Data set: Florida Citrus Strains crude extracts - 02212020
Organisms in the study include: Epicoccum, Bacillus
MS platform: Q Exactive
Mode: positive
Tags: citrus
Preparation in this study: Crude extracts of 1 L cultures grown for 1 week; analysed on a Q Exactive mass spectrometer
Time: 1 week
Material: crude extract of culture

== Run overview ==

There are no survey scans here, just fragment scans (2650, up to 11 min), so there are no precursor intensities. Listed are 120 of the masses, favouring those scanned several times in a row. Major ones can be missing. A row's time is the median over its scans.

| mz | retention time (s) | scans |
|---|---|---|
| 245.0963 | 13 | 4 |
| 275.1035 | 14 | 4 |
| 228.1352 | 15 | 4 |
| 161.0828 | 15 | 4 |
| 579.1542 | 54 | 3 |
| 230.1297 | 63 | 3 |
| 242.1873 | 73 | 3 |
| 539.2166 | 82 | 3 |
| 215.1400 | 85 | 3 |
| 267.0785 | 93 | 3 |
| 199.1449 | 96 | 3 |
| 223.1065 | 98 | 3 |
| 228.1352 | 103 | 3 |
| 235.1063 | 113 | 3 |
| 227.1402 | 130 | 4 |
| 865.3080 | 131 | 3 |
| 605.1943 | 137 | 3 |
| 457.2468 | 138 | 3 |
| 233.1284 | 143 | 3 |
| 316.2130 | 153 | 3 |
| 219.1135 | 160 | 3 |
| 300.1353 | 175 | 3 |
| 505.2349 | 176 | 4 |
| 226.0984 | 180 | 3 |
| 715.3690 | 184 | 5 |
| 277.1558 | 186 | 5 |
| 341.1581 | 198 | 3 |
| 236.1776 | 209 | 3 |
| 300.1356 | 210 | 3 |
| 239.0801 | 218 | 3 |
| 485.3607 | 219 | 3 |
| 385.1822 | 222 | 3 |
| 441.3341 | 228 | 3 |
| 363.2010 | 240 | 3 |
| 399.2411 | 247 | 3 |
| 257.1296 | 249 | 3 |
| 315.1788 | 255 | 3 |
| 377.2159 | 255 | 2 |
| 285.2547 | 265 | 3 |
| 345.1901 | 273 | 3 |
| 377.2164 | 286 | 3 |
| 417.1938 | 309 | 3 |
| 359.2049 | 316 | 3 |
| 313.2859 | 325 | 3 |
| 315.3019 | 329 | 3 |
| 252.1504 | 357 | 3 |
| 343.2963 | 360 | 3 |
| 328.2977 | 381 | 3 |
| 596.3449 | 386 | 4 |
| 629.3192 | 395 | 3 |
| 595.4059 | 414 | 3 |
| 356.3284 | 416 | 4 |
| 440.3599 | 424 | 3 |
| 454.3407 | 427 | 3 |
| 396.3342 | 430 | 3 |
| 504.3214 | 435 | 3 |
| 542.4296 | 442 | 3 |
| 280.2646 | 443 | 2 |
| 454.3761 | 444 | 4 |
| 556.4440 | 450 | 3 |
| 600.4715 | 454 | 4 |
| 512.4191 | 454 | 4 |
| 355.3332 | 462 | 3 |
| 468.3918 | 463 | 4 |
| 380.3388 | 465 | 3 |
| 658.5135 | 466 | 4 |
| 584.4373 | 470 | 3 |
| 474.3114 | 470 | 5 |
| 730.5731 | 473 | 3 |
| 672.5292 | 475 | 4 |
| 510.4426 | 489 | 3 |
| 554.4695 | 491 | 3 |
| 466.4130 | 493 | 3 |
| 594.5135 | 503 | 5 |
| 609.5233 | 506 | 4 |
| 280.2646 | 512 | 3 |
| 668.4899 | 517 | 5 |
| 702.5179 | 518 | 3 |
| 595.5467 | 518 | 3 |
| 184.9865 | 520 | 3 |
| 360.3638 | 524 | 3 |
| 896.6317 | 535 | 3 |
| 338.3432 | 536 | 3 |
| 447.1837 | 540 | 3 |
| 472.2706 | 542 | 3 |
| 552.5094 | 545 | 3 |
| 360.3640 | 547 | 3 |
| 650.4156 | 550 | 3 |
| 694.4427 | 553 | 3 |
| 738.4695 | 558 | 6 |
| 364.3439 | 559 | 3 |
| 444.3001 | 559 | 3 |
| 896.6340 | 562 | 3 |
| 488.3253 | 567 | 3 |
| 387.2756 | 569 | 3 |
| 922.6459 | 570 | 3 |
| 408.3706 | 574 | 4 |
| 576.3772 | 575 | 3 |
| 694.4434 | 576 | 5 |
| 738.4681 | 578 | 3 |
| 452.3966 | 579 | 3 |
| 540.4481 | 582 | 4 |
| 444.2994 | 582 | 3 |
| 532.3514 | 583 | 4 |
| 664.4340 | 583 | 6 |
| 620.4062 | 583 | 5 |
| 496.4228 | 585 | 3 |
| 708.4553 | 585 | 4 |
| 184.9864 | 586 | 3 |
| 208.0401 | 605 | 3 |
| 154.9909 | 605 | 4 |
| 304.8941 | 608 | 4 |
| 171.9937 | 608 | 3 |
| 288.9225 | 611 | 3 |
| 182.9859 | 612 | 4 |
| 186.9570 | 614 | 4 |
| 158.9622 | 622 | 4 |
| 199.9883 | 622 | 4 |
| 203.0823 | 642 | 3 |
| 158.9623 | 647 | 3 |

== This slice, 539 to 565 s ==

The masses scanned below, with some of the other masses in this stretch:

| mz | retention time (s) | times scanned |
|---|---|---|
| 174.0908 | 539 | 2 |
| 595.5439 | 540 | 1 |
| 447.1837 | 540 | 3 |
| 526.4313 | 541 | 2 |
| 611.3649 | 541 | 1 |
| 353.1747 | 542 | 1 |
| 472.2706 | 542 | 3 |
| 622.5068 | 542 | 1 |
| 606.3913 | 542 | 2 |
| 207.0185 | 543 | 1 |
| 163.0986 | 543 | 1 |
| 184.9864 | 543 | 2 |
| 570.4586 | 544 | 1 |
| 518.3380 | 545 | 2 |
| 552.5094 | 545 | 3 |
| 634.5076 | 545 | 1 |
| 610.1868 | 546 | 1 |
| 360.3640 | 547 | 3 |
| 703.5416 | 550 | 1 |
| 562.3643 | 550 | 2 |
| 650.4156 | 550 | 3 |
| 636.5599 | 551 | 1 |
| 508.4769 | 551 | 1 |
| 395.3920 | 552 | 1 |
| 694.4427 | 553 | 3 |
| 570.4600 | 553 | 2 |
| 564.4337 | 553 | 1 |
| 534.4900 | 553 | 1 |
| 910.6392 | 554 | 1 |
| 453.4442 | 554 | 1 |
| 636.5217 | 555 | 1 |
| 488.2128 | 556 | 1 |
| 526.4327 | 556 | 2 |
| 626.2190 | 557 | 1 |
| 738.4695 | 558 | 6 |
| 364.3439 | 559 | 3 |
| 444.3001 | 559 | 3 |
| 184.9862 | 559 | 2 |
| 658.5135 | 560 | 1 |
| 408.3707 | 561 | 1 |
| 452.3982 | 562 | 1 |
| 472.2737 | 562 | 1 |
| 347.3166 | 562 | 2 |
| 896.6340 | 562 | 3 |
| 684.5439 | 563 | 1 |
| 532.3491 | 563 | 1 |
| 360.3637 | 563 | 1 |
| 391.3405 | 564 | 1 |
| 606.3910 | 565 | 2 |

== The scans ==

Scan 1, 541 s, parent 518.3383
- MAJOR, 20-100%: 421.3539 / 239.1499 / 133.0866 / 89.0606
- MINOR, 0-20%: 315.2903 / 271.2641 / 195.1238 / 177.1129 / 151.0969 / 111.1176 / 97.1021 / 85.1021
[M+NH4]+ of C23H48O9S; probably CCCCCCCCCCCCCOCCOCCOCCOCCOCCOS(=O)(=O)O or a near isomer. Class: Organic sulfuric acids and derivatives.
Peak assignments: 421.3539 C23H49O6+ (loss of H3NO3S); 315.2903 C19H39O3+; 271.2641 C17H35O2+; 239.1499 C10H23O6+; 177.1129 C8H17O4+; 151.0969 C6H15O4+; 133.0866 C6H13O3+; 89.0606 C4H9O2+; 85.1021 C6H13+

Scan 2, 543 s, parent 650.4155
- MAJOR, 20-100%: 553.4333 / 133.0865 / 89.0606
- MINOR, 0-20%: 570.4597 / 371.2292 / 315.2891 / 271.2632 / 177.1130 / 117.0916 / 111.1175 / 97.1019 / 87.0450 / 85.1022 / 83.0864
Tentatively CCCCCCCCCCCCCOCCOCCOCCOCCOCCOCCOCCOCCOS(=O)(=O)O or a related isomer (C29H60O12S, [M+NH4]+). Class: Organic sulfuric acids and derivatives.
Structure candidates for C29H60O12S [M+NH4]+, most likely first: CCCCCCCCCCCCCOCCOCCOCCOCCOCCOCCOCCOCCOS(=O)(=O)O (0.40); other (0.60)
Peak assignments: 553.4333 C29H61O9+ (loss of H3NO3S); 371.2292 C16H35O9+; 177.1130 C8H17O4+; 133.0865 C6H13O3+; 117.0916 C6H13O2+; 111.1175 C8H15+; 97.1019 C7H13+; 89.0606 C4H9O2+; 87.0450 C4H7O2+; 85.1022 C6H13+

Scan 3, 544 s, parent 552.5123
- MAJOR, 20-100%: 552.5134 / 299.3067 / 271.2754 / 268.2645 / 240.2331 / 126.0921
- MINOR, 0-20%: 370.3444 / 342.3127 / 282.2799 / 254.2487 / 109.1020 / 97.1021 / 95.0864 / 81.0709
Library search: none. Candidate ion formulas, none certain: C33H66N3O3+ 0.10. Low-mass fragments fit 126.0921 C7H12NO+, 109.1020 C8H13+, 97.1021 C7H13+, 95.0864 C7H11+, 81.0709 C6H9+.

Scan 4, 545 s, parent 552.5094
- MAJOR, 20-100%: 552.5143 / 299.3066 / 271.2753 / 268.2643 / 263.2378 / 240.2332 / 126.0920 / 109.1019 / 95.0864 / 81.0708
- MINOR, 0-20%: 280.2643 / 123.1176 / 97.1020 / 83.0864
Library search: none. Formula: undetermined. Low-mass fragments fit 126.0920 C7H12NO+, 123.1176 C9H15+, 109.1019 C8H13+, 97.1020 C7H13+, 95.0864 C7H11+, 83.0864 C6H11+, 81.0708 C6H9+.

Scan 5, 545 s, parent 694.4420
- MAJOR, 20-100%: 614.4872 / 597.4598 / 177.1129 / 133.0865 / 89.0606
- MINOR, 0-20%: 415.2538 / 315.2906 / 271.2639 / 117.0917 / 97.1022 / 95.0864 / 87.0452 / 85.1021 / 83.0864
Tentatively CCCCCCCCCCCCCOCCOCCOCCOCCOCCOCCOCCOCCOCCOS(=O)(=O)O or a related isomer (C31H64O13S, [M+NH4]+).
Structure candidates for C31H64O13S [M+NH4]+, most likely first: CCCCCCCCCCCCCOCCOCCOCCOCCOCCOCCOCCOCCOCCOS(=O)(=O)O (0.35); other (0.65)
Peak assignments: 597.4598 C31H65O10+ (loss of H3NO3S); 315.2906 C19H39O3+; 271.2639 C17H35O2+; 177.1129 C8H17O4+; 133.0865 C6H13O3+; 117.0917 C6H13O2+; 97.1022 C7H13+; 95.0864 C7H11+; 89.0606 C4H9O2+; 87.0452 C4H7O2+; 85.1021 C6H13+; 83.0864 C6H11+

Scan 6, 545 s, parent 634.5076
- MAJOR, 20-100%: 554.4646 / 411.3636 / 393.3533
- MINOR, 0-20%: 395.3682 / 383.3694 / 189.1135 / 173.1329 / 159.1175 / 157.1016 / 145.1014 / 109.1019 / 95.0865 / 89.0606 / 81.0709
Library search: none. Formula: undetermined. Low-mass fragments fit 173.1329 C13H17+, 159.1175 C12H15+, 157.1016 C12H13+, 145.1014 C11H13+, 109.1019 C8H13+, 95.0865 C7H11+, 89.0606 C4H9O2+, 81.0709 C6H9+.

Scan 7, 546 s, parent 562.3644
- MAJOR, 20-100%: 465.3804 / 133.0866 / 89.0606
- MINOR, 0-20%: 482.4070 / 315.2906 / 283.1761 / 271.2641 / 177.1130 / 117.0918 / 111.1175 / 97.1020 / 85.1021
C25H56NO10S+; most likely C25H52O10S as [M+NH4]+. No structure assigned. Class: Organic sulfuric acids and derivatives.
Structure candidates for C25H52O10S [M+NH4]+, most likely first: CCCCCCCCCCCCCOCCOCCOCCOCCOCCOCCOS(=O)(=O)O (0.47); other (0.53)
Peak assignments: 465.3804 C25H53O7+ (loss of H3NO3S); 315.2906 C19H39O3+; 283.1761 C12H27O7+; 271.2641 C17H35O2+; 177.1130 C8H17O4+; 133.0866 C6H13O3+; 89.0606 C4H9O2+; 85.1021 C6H13+

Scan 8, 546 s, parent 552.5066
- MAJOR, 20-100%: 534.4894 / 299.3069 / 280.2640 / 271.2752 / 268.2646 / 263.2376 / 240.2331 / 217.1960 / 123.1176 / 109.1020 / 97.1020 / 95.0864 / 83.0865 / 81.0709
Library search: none. Formula: undetermined. Low-mass fragments fit 123.1176 C9H15+, 109.1020 C8H13+, 97.1020 C7H13+, 95.0864 C7H11+, 83.0865 C6H11+, 81.0709 C6H9+.

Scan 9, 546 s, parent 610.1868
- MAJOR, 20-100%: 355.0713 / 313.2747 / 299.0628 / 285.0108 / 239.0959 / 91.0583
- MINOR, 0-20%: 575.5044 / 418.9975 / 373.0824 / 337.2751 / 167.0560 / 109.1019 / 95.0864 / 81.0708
Reads as siloxane background ion.

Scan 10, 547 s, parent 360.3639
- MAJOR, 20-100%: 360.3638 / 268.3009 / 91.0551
Tentatively Cetalkonium, CCCCCCCCCCCCCCCC[N+](C)(C)Cc1ccccc1 or a related isomer (C25H46N, [M]+). Class: Benzene and substituted derivatives.
Peak assignments: 360.3638 C25H46N+ (precursor); 268.3009 C18H38N+ (loss of C7H8); 91.0551 C7H7+

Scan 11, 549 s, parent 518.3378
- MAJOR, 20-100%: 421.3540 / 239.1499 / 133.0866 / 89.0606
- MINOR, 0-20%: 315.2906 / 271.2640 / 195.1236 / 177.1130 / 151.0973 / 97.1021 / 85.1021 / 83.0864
[M+NH4]+ of C23H48O9S; probably CCCCCCCCCCCCCOCCOCCOCCOCCOCCOS(=O)(=O)O or a near isomer. Class: Organic sulfuric acids and derivatives.
Peak assignments: 421.3540 C23H49O6+ (loss of H3NO3S); 271.2640 C17H35O2+; 239.1499 C10H23O6+; 177.1130 C8H17O4+; 151.0973 C6H15O4+; 133.0866 C6H13O3+; 97.1021 C7H13+; 89.0606 C4H9O2+; 85.1021 C6H13+

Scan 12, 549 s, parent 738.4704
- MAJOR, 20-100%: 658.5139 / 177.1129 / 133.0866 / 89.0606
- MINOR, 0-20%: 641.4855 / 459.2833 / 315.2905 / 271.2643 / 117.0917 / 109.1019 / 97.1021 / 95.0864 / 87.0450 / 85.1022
Tentatively CCCCCCCCCCCCCOCCOCCOCCOCCOCCOCCOCCOCCOCCOCCOS(=O)(=O)O or a related isomer (C33H68O14S, [M+NH4]+).
Structure candidates for C33H68O14S [M+NH4]+, most likely first: CCCCCCCCCCCCCOCCOCCOCCOCCOCCOCCOCCOCCOCCOCCOS(=O)(=O)O (0.34); other (0.66)
Peak assignments: 641.4855 C33H69O11+ (loss of H3NO3S); 459.2833 C20H43O11+; 315.2905 C19H39O3+; 271.2643 C17H35O2+; 177.1129 C8H17O4+; 133.0866 C6H13O3+; 117.0917 C6H13O2+; 109.1019 C8H13+; 97.1021 C7H13+; 95.0864 C7H11+; 89.0606 C4H9O2+; 87.0450 C4H7O2+; 85.1022 C6H13+

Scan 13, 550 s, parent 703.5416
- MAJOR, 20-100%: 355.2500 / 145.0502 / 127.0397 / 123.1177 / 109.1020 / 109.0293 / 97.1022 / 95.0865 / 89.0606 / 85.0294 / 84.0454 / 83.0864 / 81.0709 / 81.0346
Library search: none. Formula: undetermined. Low-mass fragments fit 127.0397 C6H7O3+, 123.1177 C9H15+, 109.1020 C8H13+, 109.0293 C6H5O2+, 97.1022 C7H13+, 95.0865 C7H11+, 89.0606 C4H9O2+, 85.0294 C4H5O2+, 84.0454 C4H6NO+, 83.0864 C6H11+, 81.0709 C6H9+, 81.0346 C5H5O+. Possible markers: 89.0606 (polyethylene glycol unit), 84.0454 (glutamate or glutamine fragment).

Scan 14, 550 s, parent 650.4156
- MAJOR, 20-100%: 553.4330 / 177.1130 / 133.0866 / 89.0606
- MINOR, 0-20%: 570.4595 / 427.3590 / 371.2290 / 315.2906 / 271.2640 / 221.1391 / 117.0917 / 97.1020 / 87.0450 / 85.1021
Tentatively CCCCCCCCCCCCCOCCOCCOCCOCCOCCOCCOCCOCCOS(=O)(=O)O or a related isomer (C29H60O12S, [M+NH4]+). Class: Organic sulfuric acids and derivatives.
Structure candidates for C29H60O12S [M+NH4]+, most likely first: CCCCCCCCCCCCCOCCOCCOCCOCCOCCOCCOCCOCCOS(=O)(=O)O (0.40); other (0.60)
Peak assignments: 553.4330 C29H61O9+ (loss of H3NO3S); 371.2290 C16H35O9+; 315.2906 C19H39O3+; 271.2640 C17H35O2+; 221.1391 C10H21O5+; 177.1130 C8H17O4+; 133.0866 C6H13O3+; 117.0917 C6H13O2+; 97.1020 C7H13+; 89.0606 C4H9O2+; 87.0450 C4H7O2+; 85.1021 C6H13+

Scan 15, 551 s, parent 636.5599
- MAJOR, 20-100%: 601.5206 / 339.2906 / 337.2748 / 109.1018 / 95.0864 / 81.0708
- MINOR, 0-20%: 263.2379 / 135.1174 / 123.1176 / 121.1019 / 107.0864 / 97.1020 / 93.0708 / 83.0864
diacylglycerol; DG 18:1_18:2; C39H70O5; [M+NH4]+. Double-bond positions are not determined.
Peak assignments: 601.5206 C39H69O4+ (loss of H2O + NH3); 339.2906 C21H39O3+; 337.2748 C21H37O3+; 263.2379 C18H31O+; 135.1174 C10H15+; 123.1176 C9H15+; 121.1019 C9H13+; 109.1018 C8H13+; 107.0864 C8H11+; 97.1020 C7H13+; 95.0864 C7H11+; 93.0708 C7H9+; 83.0864 C6H11+; 81.0708 C6H9+

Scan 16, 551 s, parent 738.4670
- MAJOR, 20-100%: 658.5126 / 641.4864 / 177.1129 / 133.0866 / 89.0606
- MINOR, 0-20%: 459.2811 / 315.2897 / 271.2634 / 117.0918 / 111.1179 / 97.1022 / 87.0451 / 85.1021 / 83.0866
Tentatively CCCCCCCCCCCCCOCCOCCOCCOCCOCCOCCOCCOCCOCCOCCOS(=O)(=O)O or a related isomer (C33H68O14S, [M+NH4]+).
Structure candidates for C33H68O14S [M+NH4]+, most likely first: CCCCCCCCCCCCCOCCOCCOCCOCCOCCOCCOCCOCCOCCOCCOS(=O)(=O)O (0.34); other (0.66)
Peak assignments: 641.4864 C33H69O11+ (loss of H3NO3S); 459.2811 C20H43O11+; 177.1129 C8H17O4+; 133.0866 C6H13O3+; 117.0918 C6H13O2+; 111.1179 C8H15+; 97.1022 C7H13+; 89.0606 C4H9O2+; 87.0451 C4H7O2+; 85.1021 C6H13+; 83.0866 C6H11+

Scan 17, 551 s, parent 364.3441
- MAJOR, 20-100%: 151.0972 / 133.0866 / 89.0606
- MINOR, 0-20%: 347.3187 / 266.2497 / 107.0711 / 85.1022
Tentatively 2-[2-(2-tetradecoxyethoxy)ethoxy]ethanol, CCCCCCCCCCCCCCOCCOCCOCCO or a related isomer (C20H42O4, [M+NH4]+). Class: Organooxygen compounds.
Structure candidates for C20H42O4 [M+NH4]+, most likely first: 2-[2-(2-tetradecoxyethoxy)ethoxy]ethanol, CCCCCCCCCCCCCCOCCOCCOCCO (0.44); other (0.56)
Peak assignments: 347.3187 C20H43O4+ (loss of NH3); 266.2497 C17H32NO+; 151.0972 C6H15O4+; 107.0711 C4H11O3+; 85.1022 C6H13+

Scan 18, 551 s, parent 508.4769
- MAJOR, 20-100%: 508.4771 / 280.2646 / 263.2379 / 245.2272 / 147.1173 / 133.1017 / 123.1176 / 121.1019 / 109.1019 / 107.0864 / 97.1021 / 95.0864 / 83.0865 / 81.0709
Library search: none. Formula: undetermined. Low-mass fragments fit 147.1173 C11H15+, 133.1017 C10H13+, 123.1176 C9H15+, 121.1019 C9H13+, 109.1019 C8H13+, 107.0864 C8H11+, 97.1021 C7H13+, 95.0864 C7H11+, 83.0865 C6H11+, 81.0709 C6H9+.

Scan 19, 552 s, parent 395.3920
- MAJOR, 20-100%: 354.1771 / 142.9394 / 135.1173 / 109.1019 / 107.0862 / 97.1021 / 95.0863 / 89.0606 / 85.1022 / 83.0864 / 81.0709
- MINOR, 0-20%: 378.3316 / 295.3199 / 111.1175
Ion formula C26H51O2+; adduct and structure open. Class: Fatty Acyls.
Peak assignments: 135.1173 C10H15+; 111.1175 C8H15+; 109.1019 C8H13+; 107.0862 C8H11+; 97.1021 C7H13+; 95.0863 C7H11+; 85.1022 C6H13+; 83.0864 C6H11+; 81.0709 C6H9+

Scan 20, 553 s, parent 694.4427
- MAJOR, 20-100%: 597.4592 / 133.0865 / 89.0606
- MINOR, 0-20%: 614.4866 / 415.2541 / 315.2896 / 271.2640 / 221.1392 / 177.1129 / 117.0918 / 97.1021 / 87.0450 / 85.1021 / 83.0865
Tentatively CCCCCCCCCCCCCOCCOCCOCCOCCOCCOCCOCCOCCOCCOS(=O)(=O)O or a related isomer (C31H64O13S, [M+NH4]+).
Structure candidates for C31H64O13S [M+NH4]+, most likely first: CCCCCCCCCCCCCOCCOCCOCCOCCOCCOCCOCCOCCOCCOS(=O)(=O)O (0.35); other (0.65)
Peak assignments: 597.4592 C31H65O10+ (loss of H3NO3S); 271.2640 C17H35O2+; 221.1392 C10H21O5+; 177.1129 C8H17O4+; 133.0865 C6H13O3+; 117.0918 C6H13O2+; 97.1021 C7H13+; 89.0606 C4H9O2+; 87.0450 C4H7O2+; 85.1021 C6H13+; 83.0865 C6H11+

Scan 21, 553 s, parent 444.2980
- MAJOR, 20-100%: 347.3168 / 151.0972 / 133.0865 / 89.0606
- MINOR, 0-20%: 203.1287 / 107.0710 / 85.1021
Ion formula probably C23H42NO7+. The call may need more than this one scan.
Peak assignments: 203.1287 C10H19O4+; 151.0972 C6H15O4+; 133.0865 C6H13O3+; 107.0710 C4H11O3+; 89.0606 C4H9O2+; 85.1021 C6H13+

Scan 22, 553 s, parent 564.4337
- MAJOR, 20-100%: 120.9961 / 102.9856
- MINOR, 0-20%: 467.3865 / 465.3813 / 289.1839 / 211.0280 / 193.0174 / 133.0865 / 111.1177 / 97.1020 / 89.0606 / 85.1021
C30H62NO6S+; most likely C30H58O6S as [M+NH4]+. No structure assigned.
Structure candidates for C30H58O6S [M+NH4]+, most likely first: Propanoic acid, 3,3'-sulfonylbis-, didodecyl ester, CCCCCCCCCCCCOC(=O)CCS(=O)(=O)CCC(=O)OCCCCCCCCCCCC (0.46); other (0.54)
Peak assignments: 211.0280 C6H11O6S+; 193.0174 C6H9O5S+; 120.9961 C3H5O3S+; 111.1177 C8H15+; 102.9856 C3H3O2S+; 97.1020 C7H13+; 85.1021 C6H13+

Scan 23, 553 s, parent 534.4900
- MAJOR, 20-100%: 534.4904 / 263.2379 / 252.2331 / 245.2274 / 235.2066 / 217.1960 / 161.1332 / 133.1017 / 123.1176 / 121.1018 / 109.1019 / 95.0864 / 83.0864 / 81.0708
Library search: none. Candidate ion formulas, none certain: C34H64NO3+ 0.90. If C34H64NO3+: peaks explained: 263.2379 C18H31O+, 252.2331 C16H30NO+, 245.2274 C18H29+, 235.2066 C16H27O+, 217.1960 C16H25+, 161.1332 C12H17+, 133.1017 C10H13+, 123.1176 C9H15+, 121.1018 C9H13+, 109.1019 C8H13+, 95.0864 C7H11+, 83.0864 C6H11+, 81.0708 C6H9+.

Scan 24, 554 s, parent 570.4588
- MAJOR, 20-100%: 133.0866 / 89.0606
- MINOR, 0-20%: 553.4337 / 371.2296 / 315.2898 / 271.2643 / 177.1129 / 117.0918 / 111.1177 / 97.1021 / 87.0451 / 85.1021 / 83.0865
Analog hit: Polidocanol | CCCCCCCCCCCCOCCOCCOCCOCCOCCOCCOCCOCCOCCO | [M+NH4]+ | delta -30.0106 | -CH2O. So [M+NH4]+ of C29H60O9. The scaffold is a hypothesis.
Peak assignments: 553.4337 C29H61O9+ (loss of NH3); 371.2296 C16H35O9+; 271.2643 C17H35O2+; 177.1129 C8H17O4+; 133.0866 C6H13O3+; 117.0918 C6H13O2+; 111.1177 C8H15+; 97.1021 C7H13+; 89.0606 C4H9O2+; 87.0451 C4H7O2+; 85.1021 C6H13+; 83.0865 C6H11+

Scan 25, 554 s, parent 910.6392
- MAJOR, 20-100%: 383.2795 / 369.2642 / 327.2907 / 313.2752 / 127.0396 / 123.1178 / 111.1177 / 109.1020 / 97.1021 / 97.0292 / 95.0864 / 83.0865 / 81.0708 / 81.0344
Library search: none. Formula: undetermined. Low-mass fragments fit 127.0396 C6H7O3+, 123.1178 C9H15+, 111.1177 C8H15+, 109.1020 C8H13+, 97.1021 C7H13+, 97.0292 C5H5O2+, 95.0864 C7H11+, 83.0865 C6H11+, 81.0708 C6H9+, 81.0344 C5H5O+.

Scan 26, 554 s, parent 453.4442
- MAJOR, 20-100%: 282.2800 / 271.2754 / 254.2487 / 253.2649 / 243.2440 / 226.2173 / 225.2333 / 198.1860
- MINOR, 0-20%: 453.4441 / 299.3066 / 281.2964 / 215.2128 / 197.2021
C28H57N2O2+; most likely C28H56N2O2 as [M+H]+. No structure assigned.
Structure candidates for C28H56N2O2 [M+H]+, most likely first: CCCCCCCCCCCCCC(=O)NCCNC(=O)CCCCCCCCCCC (in silico) (0.18); N-[4-(dodecanoylamino)butyl]dodecanamide, CCCCCCCCCCCC(=O)NCCCCNC(=O)CCCCCCCCCCC (0.03); other (0.79)
Peak assignments: 453.4441 C28H57N2O2+ (precursor); 299.3066 C18H39N2O+; 282.2800 C18H36NO+; 281.2964 C18H37N2+; 271.2754 C16H35N2O+; 254.2487 C16H32NO+; 253.2649 C16H33N2+; 243.2440 C14H31N2O+; 226.2173 C14H28NO+; 225.2333 C14H29N2+; 215.2128 C12H27N2O+; 198.1860 C12H24NO+; 197.2021 C12H25N2+

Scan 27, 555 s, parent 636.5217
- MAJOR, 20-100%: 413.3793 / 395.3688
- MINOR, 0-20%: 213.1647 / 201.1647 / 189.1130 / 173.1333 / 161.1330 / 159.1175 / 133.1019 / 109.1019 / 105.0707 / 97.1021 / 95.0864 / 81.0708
C38H70NO6+; most likely C38H66O6 as [M+NH4]+. No structure assigned. Class: Steroids and steroid derivatives.
Peak assignments: 413.3793 C29H49O+; 213.1647 C16H21+; 201.1647 C15H21+; 189.1130 C9H17O4+; 173.1333 C13H17+; 161.1330 C12H17+; 159.1175 C12H15+; 133.1019 C10H13+; 109.1019 C8H13+; 105.0707 C8H9+; 97.1021 C7H13+; 95.0864 C7H11+; 81.0708 C6H9+

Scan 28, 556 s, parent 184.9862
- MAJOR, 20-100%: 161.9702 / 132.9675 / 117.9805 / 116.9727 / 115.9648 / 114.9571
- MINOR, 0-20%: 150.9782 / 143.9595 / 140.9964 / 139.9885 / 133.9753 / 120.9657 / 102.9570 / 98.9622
Reads as inorganic or metal-containing ion.

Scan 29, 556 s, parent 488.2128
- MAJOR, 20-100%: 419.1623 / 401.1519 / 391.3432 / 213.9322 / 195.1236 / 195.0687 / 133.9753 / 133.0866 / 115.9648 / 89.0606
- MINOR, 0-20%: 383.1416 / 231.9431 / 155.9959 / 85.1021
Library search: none. Formula: undetermined. Low-mass fragments fit 133.0866 C6H13O3+, 89.0606 C4H9O2+, 85.1021 C6H13+. Possible markers: 133.0866 (polyethylene glycol unit), 89.0606 (polyethylene glycol unit).

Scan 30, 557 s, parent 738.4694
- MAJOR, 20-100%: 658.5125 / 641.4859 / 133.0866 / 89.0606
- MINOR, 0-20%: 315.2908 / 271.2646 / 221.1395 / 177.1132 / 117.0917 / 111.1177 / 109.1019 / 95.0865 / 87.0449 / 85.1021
Tentatively CCCCCCCCCCCCCOCCOCCOCCOCCOCCOCCOCCOCCOCCOCCOS(=O)(=O)O or a related isomer (C33H68O14S, [M+NH4]+).
Structure candidates for C33H68O14S [M+NH4]+, most likely first: CCCCCCCCCCCCCOCCOCCOCCOCCOCCOCCOCCOCCOCCOCCOS(=O)(=O)O (0.34); other (0.66)
Peak assignments: 641.4859 C33H69O11+ (loss of H3NO3S); 315.2908 C19H39O3+; 271.2646 C17H35O2+; 221.1395 C10H21O5+; 177.1132 C8H17O4+; 133.0866 C6H13O3+; 117.0917 C6H13O2+; 111.1177 C8H15+; 109.1019 C8H13+; 95.0865 C7H11+; 89.0606 C4H9O2+; 87.0449 C4H7O2+; 85.1021 C6H13+

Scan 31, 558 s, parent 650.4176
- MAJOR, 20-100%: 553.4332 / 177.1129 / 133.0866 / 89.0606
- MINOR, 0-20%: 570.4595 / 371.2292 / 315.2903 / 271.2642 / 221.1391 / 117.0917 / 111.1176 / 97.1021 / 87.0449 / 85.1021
Tentatively CCCCCCCCCCCCCOCCOCCOCCOCCOCCOCCOCCOCCOS(=O)(=O)O or a related isomer (C29H60O12S, [M+NH4]+). Class: Organic sulfuric acids and derivatives.
Structure candidates for C29H60O12S [M+NH4]+, most likely first: CCCCCCCCCCCCCOCCOCCOCCOCCOCCOCCOCCOCCOS(=O)(=O)O (0.40); other (0.60)
Peak assignments: 553.4332 C29H61O9+ (loss of H3NO3S); 371.2292 C16H35O9+; 315.2903 C19H39O3+; 271.2642 C17H35O2+; 177.1129 C8H17O4+; 133.0866 C6H13O3+; 117.0917 C6H13O2+; 97.1021 C7H13+; 89.0606 C4H9O2+; 87.0449 C4H7O2+; 85.1021 C6H13+

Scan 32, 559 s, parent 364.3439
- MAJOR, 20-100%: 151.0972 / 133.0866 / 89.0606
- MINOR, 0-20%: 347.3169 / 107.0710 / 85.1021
Tentatively 2-[2-(2-tetradecoxyethoxy)ethoxy]ethanol, CCCCCCCCCCCCCCOCCOCCOCCO or a related isomer (C20H42O4, [M+NH4]+). Class: Organooxygen compounds.
Structure candidates for C20H42O4 [M+NH4]+, most likely first: 2-[2-(2-tetradecoxyethoxy)ethoxy]ethanol, CCCCCCCCCCCCCCOCCOCCOCCO (0.44); other (0.56)
Peak assignments: 347.3169 C20H43O4+ (loss of NH3); 151.0972 C6H15O4+; 107.0710 C4H11O3+; 85.1021 C6H13+

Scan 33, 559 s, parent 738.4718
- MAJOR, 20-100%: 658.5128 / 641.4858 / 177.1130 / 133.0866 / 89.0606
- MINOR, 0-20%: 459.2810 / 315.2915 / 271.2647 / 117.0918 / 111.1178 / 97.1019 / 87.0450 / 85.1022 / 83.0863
Tentatively CCCCCCCCCCCCCOCCOCCOCCOCCOCCOCCOCCOCCOCCOCCOS(=O)(=O)O or a related isomer (C33H68O14S, [M+NH4]+).
Structure candidates for C33H68O14S [M+NH4]+, most likely first: CCCCCCCCCCCCCOCCOCCOCCOCCOCCOCCOCCOCCOCCOCCOS(=O)(=O)O (0.34); other (0.66)
Peak assignments: 641.4858 C33H69O11+ (loss of H3NO3S); 459.2810 C20H43O11+; 315.2915 C19H39O3+; 271.2647 C17H35O2+; 177.1130 C8H17O4+; 133.0866 C6H13O3+; 117.0918 C6H13O2+; 111.1178 C8H15+; 97.1019 C7H13+; 89.0606 C4H9O2+; 87.0450 C4H7O2+; 85.1022 C6H13+; 83.0863 C6H11+

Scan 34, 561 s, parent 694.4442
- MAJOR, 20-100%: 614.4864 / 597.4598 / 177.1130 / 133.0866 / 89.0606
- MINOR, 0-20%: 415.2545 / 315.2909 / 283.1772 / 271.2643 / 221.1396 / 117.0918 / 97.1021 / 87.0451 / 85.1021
Tentatively CCCCCCCCCCCCCOCCOCCOCCOCCOCCOCCOCCOCCOCCOS(=O)(=O)O or a related isomer (C31H64O13S, [M+NH4]+).
Structure candidates for C31H64O13S [M+NH4]+, most likely first: CCCCCCCCCCCCCOCCOCCOCCOCCOCCOCCOCCOCCOCCOS(=O)(=O)O (0.35); other (0.65)
Peak assignments: 597.4598 C31H65O10+ (loss of H3NO3S); 415.2545 C18H39O10+; 315.2909 C19H39O3+; 271.2643 C17H35O2+; 221.1396 C10H21O5+; 177.1130 C8H17O4+; 133.0866 C6H13O3+; 117.0918 C6H13O2+; 97.1021 C7H13+; 89.0606 C4H9O2+; 87.0451 C4H7O2+; 85.1021 C6H13+

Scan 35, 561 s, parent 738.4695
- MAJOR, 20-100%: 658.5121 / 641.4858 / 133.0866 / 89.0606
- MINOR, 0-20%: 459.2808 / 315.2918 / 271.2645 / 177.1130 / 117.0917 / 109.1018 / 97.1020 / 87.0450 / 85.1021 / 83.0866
Tentatively CCCCCCCCCCCCCOCCOCCOCCOCCOCCOCCOCCOCCOCCOCCOS(=O)(=O)O or a related isomer (C33H68O14S, [M+NH4]+).
Structure candidates for C33H68O14S [M+NH4]+, most likely first: CCCCCCCCCCCCCOCCOCCOCCOCCOCCOCCOCCOCCOCCOCCOS(=O)(=O)O (0.34); other (0.66)
Peak assignments: 641.4858 C33H69O11+ (loss of H3NO3S); 459.2808 C20H43O11+; 315.2918 C19H39O3+; 271.2645 C17H35O2+; 177.1130 C8H17O4+; 133.0866 C6H13O3+; 117.0917 C6H13O2+; 109.1018 C8H13+; 97.1020 C7H13+; 89.0606 C4H9O2+; 87.0450 C4H7O2+; 85.1021 C6H13+; 83.0866 C6H11+

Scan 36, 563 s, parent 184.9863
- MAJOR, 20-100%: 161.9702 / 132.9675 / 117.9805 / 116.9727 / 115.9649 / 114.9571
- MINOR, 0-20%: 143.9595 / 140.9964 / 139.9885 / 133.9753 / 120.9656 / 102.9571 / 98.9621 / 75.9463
Reads as inorganic or metal-containing ion.

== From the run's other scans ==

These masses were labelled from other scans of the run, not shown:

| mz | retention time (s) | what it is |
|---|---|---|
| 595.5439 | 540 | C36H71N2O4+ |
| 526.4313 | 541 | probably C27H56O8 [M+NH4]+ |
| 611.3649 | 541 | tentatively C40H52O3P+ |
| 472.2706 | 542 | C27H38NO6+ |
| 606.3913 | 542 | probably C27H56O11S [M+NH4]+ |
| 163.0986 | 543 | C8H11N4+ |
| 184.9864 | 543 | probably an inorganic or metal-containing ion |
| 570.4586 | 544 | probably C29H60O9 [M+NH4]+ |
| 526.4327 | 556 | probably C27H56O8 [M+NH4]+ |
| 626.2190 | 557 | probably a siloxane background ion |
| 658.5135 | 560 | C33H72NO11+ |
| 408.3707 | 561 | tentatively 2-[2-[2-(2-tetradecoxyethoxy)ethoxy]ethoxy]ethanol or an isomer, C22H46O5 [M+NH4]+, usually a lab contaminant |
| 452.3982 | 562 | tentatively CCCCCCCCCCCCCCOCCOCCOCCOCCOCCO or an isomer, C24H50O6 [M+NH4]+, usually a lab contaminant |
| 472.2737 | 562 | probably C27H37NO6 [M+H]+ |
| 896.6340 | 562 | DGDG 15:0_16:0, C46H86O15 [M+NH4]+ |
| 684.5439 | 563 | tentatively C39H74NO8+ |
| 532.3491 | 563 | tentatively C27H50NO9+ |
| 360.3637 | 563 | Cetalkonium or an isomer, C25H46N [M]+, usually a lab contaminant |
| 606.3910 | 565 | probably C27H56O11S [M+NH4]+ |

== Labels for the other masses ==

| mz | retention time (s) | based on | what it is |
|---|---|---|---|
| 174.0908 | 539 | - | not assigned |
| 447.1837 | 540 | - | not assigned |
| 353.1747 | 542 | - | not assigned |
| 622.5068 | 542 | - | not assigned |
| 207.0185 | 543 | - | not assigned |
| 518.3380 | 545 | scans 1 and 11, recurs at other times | likely CCCCCCCCCCCCCOCCOCCOCCOCCOCCOS(=O)(=O)O or an isomer, C23H48O9S [M+NH4]+, usually a lab contaminant (perhaps background, or a peak's tail) |
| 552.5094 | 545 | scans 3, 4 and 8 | not assigned |
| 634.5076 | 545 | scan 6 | not assigned |
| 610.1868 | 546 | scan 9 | probably a siloxane background ion |
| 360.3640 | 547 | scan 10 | tentatively Cetalkonium or an isomer, C25H46N [M]+, usually a lab contaminant |
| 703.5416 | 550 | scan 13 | not assigned |
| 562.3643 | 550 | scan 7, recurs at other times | probably C25H52O10S [M+NH4]+ (perhaps background, or a peak's tail) |
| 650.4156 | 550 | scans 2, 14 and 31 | tentatively CCCCCCCCCCCCCOCCOCCOCCOCCOCCOCCOCCOCCOS(=O)(=O)O or an isomer, C29H60O12S [M+NH4]+, usually a lab contaminant |
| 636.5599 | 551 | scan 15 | DG 18:1_18:2, C39H70O5 [M+NH4]+ |
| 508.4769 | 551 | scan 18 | not assigned |
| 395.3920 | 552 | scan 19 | C26H51O2+ |
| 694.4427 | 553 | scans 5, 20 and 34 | tentatively CCCCCCCCCCCCCOCCOCCOCCOCCOCCOCCOCCOCCOCCOS(=O)(=O)O or an isomer, C31H64O13S [M+NH4]+, usually a lab contaminant |
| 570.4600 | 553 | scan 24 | probably C29H60O9 [M+NH4]+ |
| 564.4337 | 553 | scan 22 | probably C30H58O6S [M+NH4]+ |
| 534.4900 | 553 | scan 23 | not assigned |
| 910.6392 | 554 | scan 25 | not assigned |
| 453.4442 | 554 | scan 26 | probably C28H56N2O2 [M+H]+ |
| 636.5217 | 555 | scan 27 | probably C38H66O6 [M+NH4]+ |
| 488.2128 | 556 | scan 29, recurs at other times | not assigned (perhaps background, or a peak's tail) |
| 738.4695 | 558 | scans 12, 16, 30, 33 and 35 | tentatively CCCCCCCCCCCCCOCCOCCOCCOCCOCCOCCOCCOCCOCCOCCOS(=O)(=O)O or an isomer, C33H68O14S [M+NH4]+, usually a lab contaminant |
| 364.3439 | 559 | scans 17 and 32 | tentatively 2-[2-(2-tetradecoxyethoxy)ethoxy]ethanol or an isomer, C20H42O4 [M+NH4]+, usually a lab contaminant |
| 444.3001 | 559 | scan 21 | tentatively C23H42NO7+ |
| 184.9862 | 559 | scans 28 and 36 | probably an inorganic or metal-containing ion |
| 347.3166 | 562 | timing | probably [M+H]+ of the molecule that gives 364.3439 (tentatively 2-[2-(2-tetradecoxyethoxy)ethoxy]ethanol or an isomer), usually a lab contaminant |
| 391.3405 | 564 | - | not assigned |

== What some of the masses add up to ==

- At 559 s, 2 masses probably come from one molecule, tentatively 2-[2-(2-tetradecoxyethoxy)ethoxy]ethanol or an isomer (C20H42O4), usually a lab contaminant: 364.3439 [M+NH4]+ and 347.3166 [M+H]+.